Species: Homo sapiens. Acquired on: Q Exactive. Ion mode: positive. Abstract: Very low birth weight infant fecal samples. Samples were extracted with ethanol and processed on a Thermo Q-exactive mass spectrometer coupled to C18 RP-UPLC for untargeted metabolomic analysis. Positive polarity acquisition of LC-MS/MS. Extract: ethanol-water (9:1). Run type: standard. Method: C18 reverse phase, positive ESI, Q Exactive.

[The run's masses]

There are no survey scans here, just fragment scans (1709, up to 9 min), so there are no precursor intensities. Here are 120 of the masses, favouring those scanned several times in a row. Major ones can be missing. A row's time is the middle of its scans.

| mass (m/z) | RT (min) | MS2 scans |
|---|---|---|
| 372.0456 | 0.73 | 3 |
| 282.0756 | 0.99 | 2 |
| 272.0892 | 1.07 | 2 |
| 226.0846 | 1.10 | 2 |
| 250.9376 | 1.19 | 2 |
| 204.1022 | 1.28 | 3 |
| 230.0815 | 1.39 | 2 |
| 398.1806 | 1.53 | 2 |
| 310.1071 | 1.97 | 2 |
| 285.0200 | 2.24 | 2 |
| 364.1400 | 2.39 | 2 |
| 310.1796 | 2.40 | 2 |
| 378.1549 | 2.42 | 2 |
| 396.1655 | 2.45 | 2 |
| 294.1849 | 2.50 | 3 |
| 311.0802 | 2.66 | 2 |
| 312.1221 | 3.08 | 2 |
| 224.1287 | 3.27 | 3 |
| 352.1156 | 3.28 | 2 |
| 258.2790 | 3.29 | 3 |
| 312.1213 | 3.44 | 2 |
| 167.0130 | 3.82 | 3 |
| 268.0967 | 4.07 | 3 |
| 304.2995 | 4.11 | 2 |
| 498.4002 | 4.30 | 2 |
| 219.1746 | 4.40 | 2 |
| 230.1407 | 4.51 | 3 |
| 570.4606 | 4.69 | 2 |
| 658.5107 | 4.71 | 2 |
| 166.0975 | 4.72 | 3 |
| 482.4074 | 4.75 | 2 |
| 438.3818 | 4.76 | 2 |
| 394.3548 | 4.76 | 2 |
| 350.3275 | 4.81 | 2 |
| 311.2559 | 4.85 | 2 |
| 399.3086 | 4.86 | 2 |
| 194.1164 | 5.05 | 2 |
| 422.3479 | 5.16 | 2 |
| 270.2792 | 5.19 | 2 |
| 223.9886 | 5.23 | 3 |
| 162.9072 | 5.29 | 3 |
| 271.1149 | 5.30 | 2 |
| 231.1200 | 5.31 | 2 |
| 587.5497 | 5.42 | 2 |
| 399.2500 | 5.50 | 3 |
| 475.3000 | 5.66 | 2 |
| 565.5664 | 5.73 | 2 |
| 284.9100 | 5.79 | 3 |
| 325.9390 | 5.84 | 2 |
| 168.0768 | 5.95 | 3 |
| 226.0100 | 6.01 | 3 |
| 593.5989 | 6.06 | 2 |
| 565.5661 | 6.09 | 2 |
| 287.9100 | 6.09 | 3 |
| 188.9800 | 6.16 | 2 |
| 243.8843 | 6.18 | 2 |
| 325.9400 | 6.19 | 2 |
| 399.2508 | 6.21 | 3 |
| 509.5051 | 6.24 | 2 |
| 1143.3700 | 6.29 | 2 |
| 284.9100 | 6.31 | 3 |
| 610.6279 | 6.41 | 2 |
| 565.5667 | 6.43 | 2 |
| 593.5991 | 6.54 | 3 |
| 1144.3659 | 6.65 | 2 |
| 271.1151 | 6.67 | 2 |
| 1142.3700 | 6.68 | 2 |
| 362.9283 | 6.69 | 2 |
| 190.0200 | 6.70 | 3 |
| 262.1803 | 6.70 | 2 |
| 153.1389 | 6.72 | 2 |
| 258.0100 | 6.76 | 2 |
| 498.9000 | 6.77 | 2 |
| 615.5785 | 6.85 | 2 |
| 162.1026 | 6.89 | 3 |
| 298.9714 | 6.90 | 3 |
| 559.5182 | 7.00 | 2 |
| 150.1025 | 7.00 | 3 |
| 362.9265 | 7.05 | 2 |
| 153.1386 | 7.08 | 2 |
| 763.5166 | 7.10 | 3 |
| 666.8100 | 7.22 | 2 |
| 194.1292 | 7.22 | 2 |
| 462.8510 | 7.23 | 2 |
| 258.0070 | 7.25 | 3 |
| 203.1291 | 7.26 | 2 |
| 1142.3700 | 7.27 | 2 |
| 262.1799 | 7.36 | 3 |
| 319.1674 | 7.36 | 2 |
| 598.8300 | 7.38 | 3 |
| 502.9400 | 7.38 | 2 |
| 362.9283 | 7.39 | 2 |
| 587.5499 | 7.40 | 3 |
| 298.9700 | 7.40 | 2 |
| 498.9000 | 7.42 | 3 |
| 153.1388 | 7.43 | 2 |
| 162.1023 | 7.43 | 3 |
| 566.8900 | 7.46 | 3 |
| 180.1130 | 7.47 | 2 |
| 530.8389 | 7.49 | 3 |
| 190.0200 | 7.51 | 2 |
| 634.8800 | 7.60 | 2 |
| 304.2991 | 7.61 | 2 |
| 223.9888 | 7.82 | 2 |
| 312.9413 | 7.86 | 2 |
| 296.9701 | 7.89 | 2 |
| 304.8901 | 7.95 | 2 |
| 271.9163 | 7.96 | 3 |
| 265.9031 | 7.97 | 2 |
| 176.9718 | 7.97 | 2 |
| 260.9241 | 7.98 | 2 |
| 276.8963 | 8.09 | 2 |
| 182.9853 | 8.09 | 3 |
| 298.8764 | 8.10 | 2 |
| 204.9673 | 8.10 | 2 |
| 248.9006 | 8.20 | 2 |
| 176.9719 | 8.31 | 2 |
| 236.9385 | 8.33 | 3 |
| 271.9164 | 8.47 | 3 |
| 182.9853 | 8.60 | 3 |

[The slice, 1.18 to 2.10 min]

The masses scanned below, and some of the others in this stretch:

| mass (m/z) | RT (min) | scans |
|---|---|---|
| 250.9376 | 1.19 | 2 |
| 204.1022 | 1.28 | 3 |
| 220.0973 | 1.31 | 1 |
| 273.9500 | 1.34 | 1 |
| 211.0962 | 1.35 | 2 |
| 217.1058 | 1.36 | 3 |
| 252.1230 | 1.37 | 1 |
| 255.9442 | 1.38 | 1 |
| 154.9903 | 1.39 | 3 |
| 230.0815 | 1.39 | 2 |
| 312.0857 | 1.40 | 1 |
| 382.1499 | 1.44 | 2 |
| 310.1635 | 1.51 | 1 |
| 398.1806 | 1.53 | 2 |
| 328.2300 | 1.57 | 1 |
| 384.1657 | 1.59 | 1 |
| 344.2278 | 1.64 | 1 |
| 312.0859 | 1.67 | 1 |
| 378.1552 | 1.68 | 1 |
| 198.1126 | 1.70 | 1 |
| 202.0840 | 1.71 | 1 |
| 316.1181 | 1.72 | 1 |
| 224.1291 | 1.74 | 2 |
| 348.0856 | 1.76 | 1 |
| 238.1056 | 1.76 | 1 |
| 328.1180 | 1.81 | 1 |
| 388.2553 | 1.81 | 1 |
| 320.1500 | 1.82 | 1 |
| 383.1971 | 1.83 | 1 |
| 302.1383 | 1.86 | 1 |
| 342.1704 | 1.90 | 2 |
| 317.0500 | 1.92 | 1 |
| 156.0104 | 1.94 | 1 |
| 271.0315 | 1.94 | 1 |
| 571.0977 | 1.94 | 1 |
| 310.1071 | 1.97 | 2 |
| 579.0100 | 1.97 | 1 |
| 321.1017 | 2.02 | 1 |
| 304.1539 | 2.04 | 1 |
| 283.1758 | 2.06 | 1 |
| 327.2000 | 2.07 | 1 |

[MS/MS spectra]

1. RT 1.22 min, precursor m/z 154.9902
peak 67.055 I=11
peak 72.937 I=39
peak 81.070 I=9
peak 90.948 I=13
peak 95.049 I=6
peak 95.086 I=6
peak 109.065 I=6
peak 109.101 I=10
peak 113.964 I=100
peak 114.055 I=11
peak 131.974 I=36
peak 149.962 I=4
Probably not a sample metabolite as such: iron adduct ion, FeC4H7N2O+.

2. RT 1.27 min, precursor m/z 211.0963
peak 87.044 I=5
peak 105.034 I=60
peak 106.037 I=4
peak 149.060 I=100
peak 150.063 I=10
[M+H]+ of C11H14O4; a weak lead is 2-(2-Hydroxyethoxy)ethyl benzoate, O=C(OCCOCCO)c1ccccc1 or something close to it. Class: Benzene and substituted derivatives.
Candidates for C11H14O4 [M+H]+, with the chance of each: 44% 2-(2-Hydroxyethoxy)ethyl benzoate, O=C(OCCOCCO)c1ccccc1; 56% something else
Fragment ions: 149.060: C9H9O2+; 105.034: C7H5O+; 87.044: C4H7O2+

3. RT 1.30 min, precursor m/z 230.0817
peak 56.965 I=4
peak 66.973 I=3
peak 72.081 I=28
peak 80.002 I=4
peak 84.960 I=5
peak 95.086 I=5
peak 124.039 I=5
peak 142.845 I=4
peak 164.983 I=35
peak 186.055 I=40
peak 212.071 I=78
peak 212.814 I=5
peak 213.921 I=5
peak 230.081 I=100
Tentative composition C13H12NO3+.
Candidates for C13H11NO3 [M+H]+, with the chance of each: 14% O=c1c2ccoc2c2ccccc2n1CCO (in silico); 86% something else
Fragment ions: 230.081: C13H12NO3+ (precursor); 212.071: C13H10NO2+; 186.055: C11H8NO2+; 124.039: C6H6NO2+

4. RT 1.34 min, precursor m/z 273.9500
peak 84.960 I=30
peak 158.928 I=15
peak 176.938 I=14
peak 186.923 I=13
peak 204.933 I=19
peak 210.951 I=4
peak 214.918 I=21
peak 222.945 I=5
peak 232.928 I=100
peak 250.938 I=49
Likely inorganic or metal-containing ion.

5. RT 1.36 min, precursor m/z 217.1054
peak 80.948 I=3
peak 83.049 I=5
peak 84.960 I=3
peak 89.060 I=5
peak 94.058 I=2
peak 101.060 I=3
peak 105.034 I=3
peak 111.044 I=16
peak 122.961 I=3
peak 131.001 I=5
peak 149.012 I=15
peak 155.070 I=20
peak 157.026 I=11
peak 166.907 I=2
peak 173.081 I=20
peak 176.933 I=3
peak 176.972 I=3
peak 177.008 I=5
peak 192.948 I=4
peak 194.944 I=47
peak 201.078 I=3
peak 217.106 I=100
Tentative composition C9H14N4NaO+. A better scan would help confirm this.

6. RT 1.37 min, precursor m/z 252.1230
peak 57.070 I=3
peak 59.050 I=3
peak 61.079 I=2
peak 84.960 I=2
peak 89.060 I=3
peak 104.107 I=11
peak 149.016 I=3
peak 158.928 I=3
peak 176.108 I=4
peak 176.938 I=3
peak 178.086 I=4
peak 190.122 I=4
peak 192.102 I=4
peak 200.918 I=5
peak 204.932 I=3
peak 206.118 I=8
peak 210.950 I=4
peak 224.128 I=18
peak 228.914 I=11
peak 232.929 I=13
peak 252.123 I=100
Ion formula C13H18NO4+; adduct and structure open. Class: Benzene and substituted derivatives. A better scan would help confirm this.
Fragment ions: 252.123: C13H18NO4+ (precursor); 224.128: C12H18NO3+; 206.118: C12H16NO2+; 192.102: C11H14NO2+; 190.122: C12H16NO+; 178.086: C10H12NO2+; 176.108: C11H14NO+; 104.107: C5H14NO+; 89.060: C4H9O2+; 59.050: C3H7O+; 57.070: C4H9+

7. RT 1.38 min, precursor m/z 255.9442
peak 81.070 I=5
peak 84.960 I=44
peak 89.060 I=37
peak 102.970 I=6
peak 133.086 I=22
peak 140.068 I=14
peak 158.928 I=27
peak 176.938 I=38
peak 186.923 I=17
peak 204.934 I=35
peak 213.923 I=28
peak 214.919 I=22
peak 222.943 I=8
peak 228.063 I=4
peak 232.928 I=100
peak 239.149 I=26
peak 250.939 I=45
Likely inorganic or metal-containing ion.

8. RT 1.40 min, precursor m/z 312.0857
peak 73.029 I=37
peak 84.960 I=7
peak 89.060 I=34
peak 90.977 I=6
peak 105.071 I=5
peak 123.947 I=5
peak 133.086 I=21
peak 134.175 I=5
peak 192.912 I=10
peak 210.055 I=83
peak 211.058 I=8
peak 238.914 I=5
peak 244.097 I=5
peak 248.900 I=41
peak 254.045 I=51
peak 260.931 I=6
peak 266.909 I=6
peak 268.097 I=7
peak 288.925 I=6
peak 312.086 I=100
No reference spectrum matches. No formula scored well. Fragments with one fitting formula: 89.060 C4H9O2+, 73.029 C3H5O2+. Often a marker: 89.060 (polyethylene glycol unit); isomers are possible.

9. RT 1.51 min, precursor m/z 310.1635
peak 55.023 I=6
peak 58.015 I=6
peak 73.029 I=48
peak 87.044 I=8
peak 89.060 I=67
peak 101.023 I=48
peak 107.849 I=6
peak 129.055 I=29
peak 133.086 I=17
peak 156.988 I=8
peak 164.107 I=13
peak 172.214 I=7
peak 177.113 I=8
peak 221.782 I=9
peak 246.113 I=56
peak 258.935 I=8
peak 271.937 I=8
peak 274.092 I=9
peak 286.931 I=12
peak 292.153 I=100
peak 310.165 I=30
Tentative composition C16H24NO5+.
Fragment ions: 310.165: C16H24NO5+ (precursor); 292.153: C16H22NO4+; 246.113: C14H16NO3+; 177.113: C8H17O4+; 164.107: C10H14NO+; 133.086: C6H13O3+; 129.055: C6H9O3+; 101.023: C4H5O3+; 89.060: C4H9O2+; 87.044: C4H7O2+; 73.029: C3H5O2+

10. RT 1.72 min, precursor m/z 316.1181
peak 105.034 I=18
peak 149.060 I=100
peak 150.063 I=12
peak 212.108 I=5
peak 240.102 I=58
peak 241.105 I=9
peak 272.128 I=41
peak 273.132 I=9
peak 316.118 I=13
Likely formula C17H17NO5 ([M+H]+, ion C17H18NO5+).
Fragment ions: 316.118: C17H18NO5+ (precursor); 272.128: C16H18NO3+; 240.102: C15H14NO2+; 212.108: C14H14NO+; 149.060: C9H9O2+; 105.034: C7H5O+

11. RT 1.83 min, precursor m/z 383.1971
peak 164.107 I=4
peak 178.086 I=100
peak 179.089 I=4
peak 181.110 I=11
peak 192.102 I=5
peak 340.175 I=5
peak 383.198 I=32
Ion formula C22H27N2O4+; adduct and structure open. This ion alone may not settle the call.
Fragment ions: 383.198: C22H27N2O4+ (precursor); 192.102: C11H14NO2+; 181.110: C10H15NO2+•; 178.086: C10H12NO2+; 164.107: C10H14NO+

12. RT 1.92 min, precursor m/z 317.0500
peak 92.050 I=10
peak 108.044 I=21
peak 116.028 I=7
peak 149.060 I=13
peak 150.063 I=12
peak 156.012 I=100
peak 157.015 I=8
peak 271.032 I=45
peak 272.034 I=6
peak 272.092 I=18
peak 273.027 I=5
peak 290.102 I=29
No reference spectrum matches. No formula scored well. Fragments with one fitting formula: 108.044 C6H6NO+, 92.050 C6H6N+.

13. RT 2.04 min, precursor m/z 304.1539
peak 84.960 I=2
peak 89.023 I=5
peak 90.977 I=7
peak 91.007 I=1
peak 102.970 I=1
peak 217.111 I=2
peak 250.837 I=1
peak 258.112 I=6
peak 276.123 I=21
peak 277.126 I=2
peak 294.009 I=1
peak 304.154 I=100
Likely formula C17H21NO4 ([M+H]+, ion C17H22NO4+).
Fragment ions: 304.154: C17H22NO4+ (precursor); 276.123: C15H18NO4+; 258.112: C15H16NO3+; 89.023: C3H5O3+

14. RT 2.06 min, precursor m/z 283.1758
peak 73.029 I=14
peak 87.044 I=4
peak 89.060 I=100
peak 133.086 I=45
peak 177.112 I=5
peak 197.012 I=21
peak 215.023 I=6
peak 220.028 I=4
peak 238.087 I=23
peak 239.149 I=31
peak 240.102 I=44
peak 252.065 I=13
Likely Hexaethylene glycol, OCCOCCOCCOCCOCCOCCO (C12H26O7, [M+H]+). Class: Organooxygen compounds. A better scan would help confirm this.
Candidates for C12H26O7 [M+H]+, with the chance of each: 81% Hexaethylene glycol, OCCOCCOCCOCCOCCOCCO; 19% something else
Fragment ions: 239.149: C10H23O6+; 177.112: C8H17O4+ from *CCOCCOCCOCCO; 133.086: C6H13O3+ from *CCOCCOCCO; 89.060: C4H9O2+ from *CCOCCO; 87.044: C4H7O2+; 73.029: C3H5O2+

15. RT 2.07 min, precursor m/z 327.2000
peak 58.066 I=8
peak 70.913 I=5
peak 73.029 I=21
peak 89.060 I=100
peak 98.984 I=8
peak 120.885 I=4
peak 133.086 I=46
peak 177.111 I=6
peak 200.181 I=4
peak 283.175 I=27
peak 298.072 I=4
[M+H]+ of C14H30O8; best candidate, uncertain: heptaethylene glycol, OCCOCCOCCOCCOCCOCCOCCO. Class: Organooxygen compounds.
Candidates for C14H30O8 [M+H]+, with the chance of each: 58% heptaethylene glycol, OCCOCCOCCOCCOCCOCCOCCO; 42% something else
Fragment ions: 283.175: C12H27O7+; 177.111: C8H17O4+; 133.086: C6H13O3+; 89.060: C4H9O2+; 73.029: C3H5O2+

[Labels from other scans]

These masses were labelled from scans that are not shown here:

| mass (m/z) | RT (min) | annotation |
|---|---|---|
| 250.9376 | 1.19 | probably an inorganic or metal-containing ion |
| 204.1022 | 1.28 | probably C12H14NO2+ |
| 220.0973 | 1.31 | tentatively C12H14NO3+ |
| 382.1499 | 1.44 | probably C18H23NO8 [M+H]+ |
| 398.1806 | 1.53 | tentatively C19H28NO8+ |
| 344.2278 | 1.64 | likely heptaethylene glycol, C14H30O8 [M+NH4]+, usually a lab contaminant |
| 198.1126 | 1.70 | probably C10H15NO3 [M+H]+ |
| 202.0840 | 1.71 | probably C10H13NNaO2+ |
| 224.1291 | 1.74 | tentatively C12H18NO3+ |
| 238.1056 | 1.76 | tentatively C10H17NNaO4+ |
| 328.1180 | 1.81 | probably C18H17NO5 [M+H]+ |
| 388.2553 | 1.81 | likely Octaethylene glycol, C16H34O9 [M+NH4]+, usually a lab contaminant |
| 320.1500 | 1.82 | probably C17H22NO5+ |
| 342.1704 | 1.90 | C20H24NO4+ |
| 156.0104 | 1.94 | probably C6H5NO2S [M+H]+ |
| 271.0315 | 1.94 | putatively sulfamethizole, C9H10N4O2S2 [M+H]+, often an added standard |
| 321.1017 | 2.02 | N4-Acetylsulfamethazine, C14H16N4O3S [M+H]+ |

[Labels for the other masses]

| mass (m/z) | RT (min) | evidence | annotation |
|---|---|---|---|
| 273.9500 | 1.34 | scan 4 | probably an inorganic or metal-containing ion |
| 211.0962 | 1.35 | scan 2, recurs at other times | tentatively 2-(2-Hydroxyethoxy)ethyl benzoate or an isomer, C11H14O4 [M+H]+, usually a lab contaminant (perhaps background, or a peak's tail) |
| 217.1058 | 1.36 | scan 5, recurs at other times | tentatively C9H14N4NaO+ (perhaps background, or a peak's tail) |
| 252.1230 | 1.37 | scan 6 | probably C13H18NO4+ |
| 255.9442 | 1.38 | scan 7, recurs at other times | probably an inorganic or metal-containing ion (perhaps background, or a peak's tail) |
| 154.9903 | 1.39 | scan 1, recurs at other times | probably an iron adduct ion (perhaps background, or a peak's tail) |
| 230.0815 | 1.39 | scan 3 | tentatively C13H12NO3+ |
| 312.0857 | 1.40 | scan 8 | unknown |
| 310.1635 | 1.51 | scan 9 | tentatively C16H24NO5+ |
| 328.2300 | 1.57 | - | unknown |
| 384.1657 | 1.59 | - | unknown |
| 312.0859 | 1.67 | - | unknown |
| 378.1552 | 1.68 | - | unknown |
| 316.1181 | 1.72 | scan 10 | probably C17H17NO5 [M+H]+ |
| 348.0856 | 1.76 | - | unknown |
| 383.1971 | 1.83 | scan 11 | probably C22H27N2O4+ |
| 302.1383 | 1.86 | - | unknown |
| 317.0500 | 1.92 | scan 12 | unknown |
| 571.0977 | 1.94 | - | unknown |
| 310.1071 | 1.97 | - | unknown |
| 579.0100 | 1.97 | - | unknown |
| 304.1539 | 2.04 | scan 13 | probably C17H21NO4 [M+H]+ |
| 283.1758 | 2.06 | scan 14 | likely Hexaethylene glycol, C12H26O7 [M+H]+, usually a lab contaminant |
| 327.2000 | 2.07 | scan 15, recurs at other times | tentatively heptaethylene glycol, C14H30O8 [M+H]+, usually a lab contaminant (perhaps background, or a peak's tail) |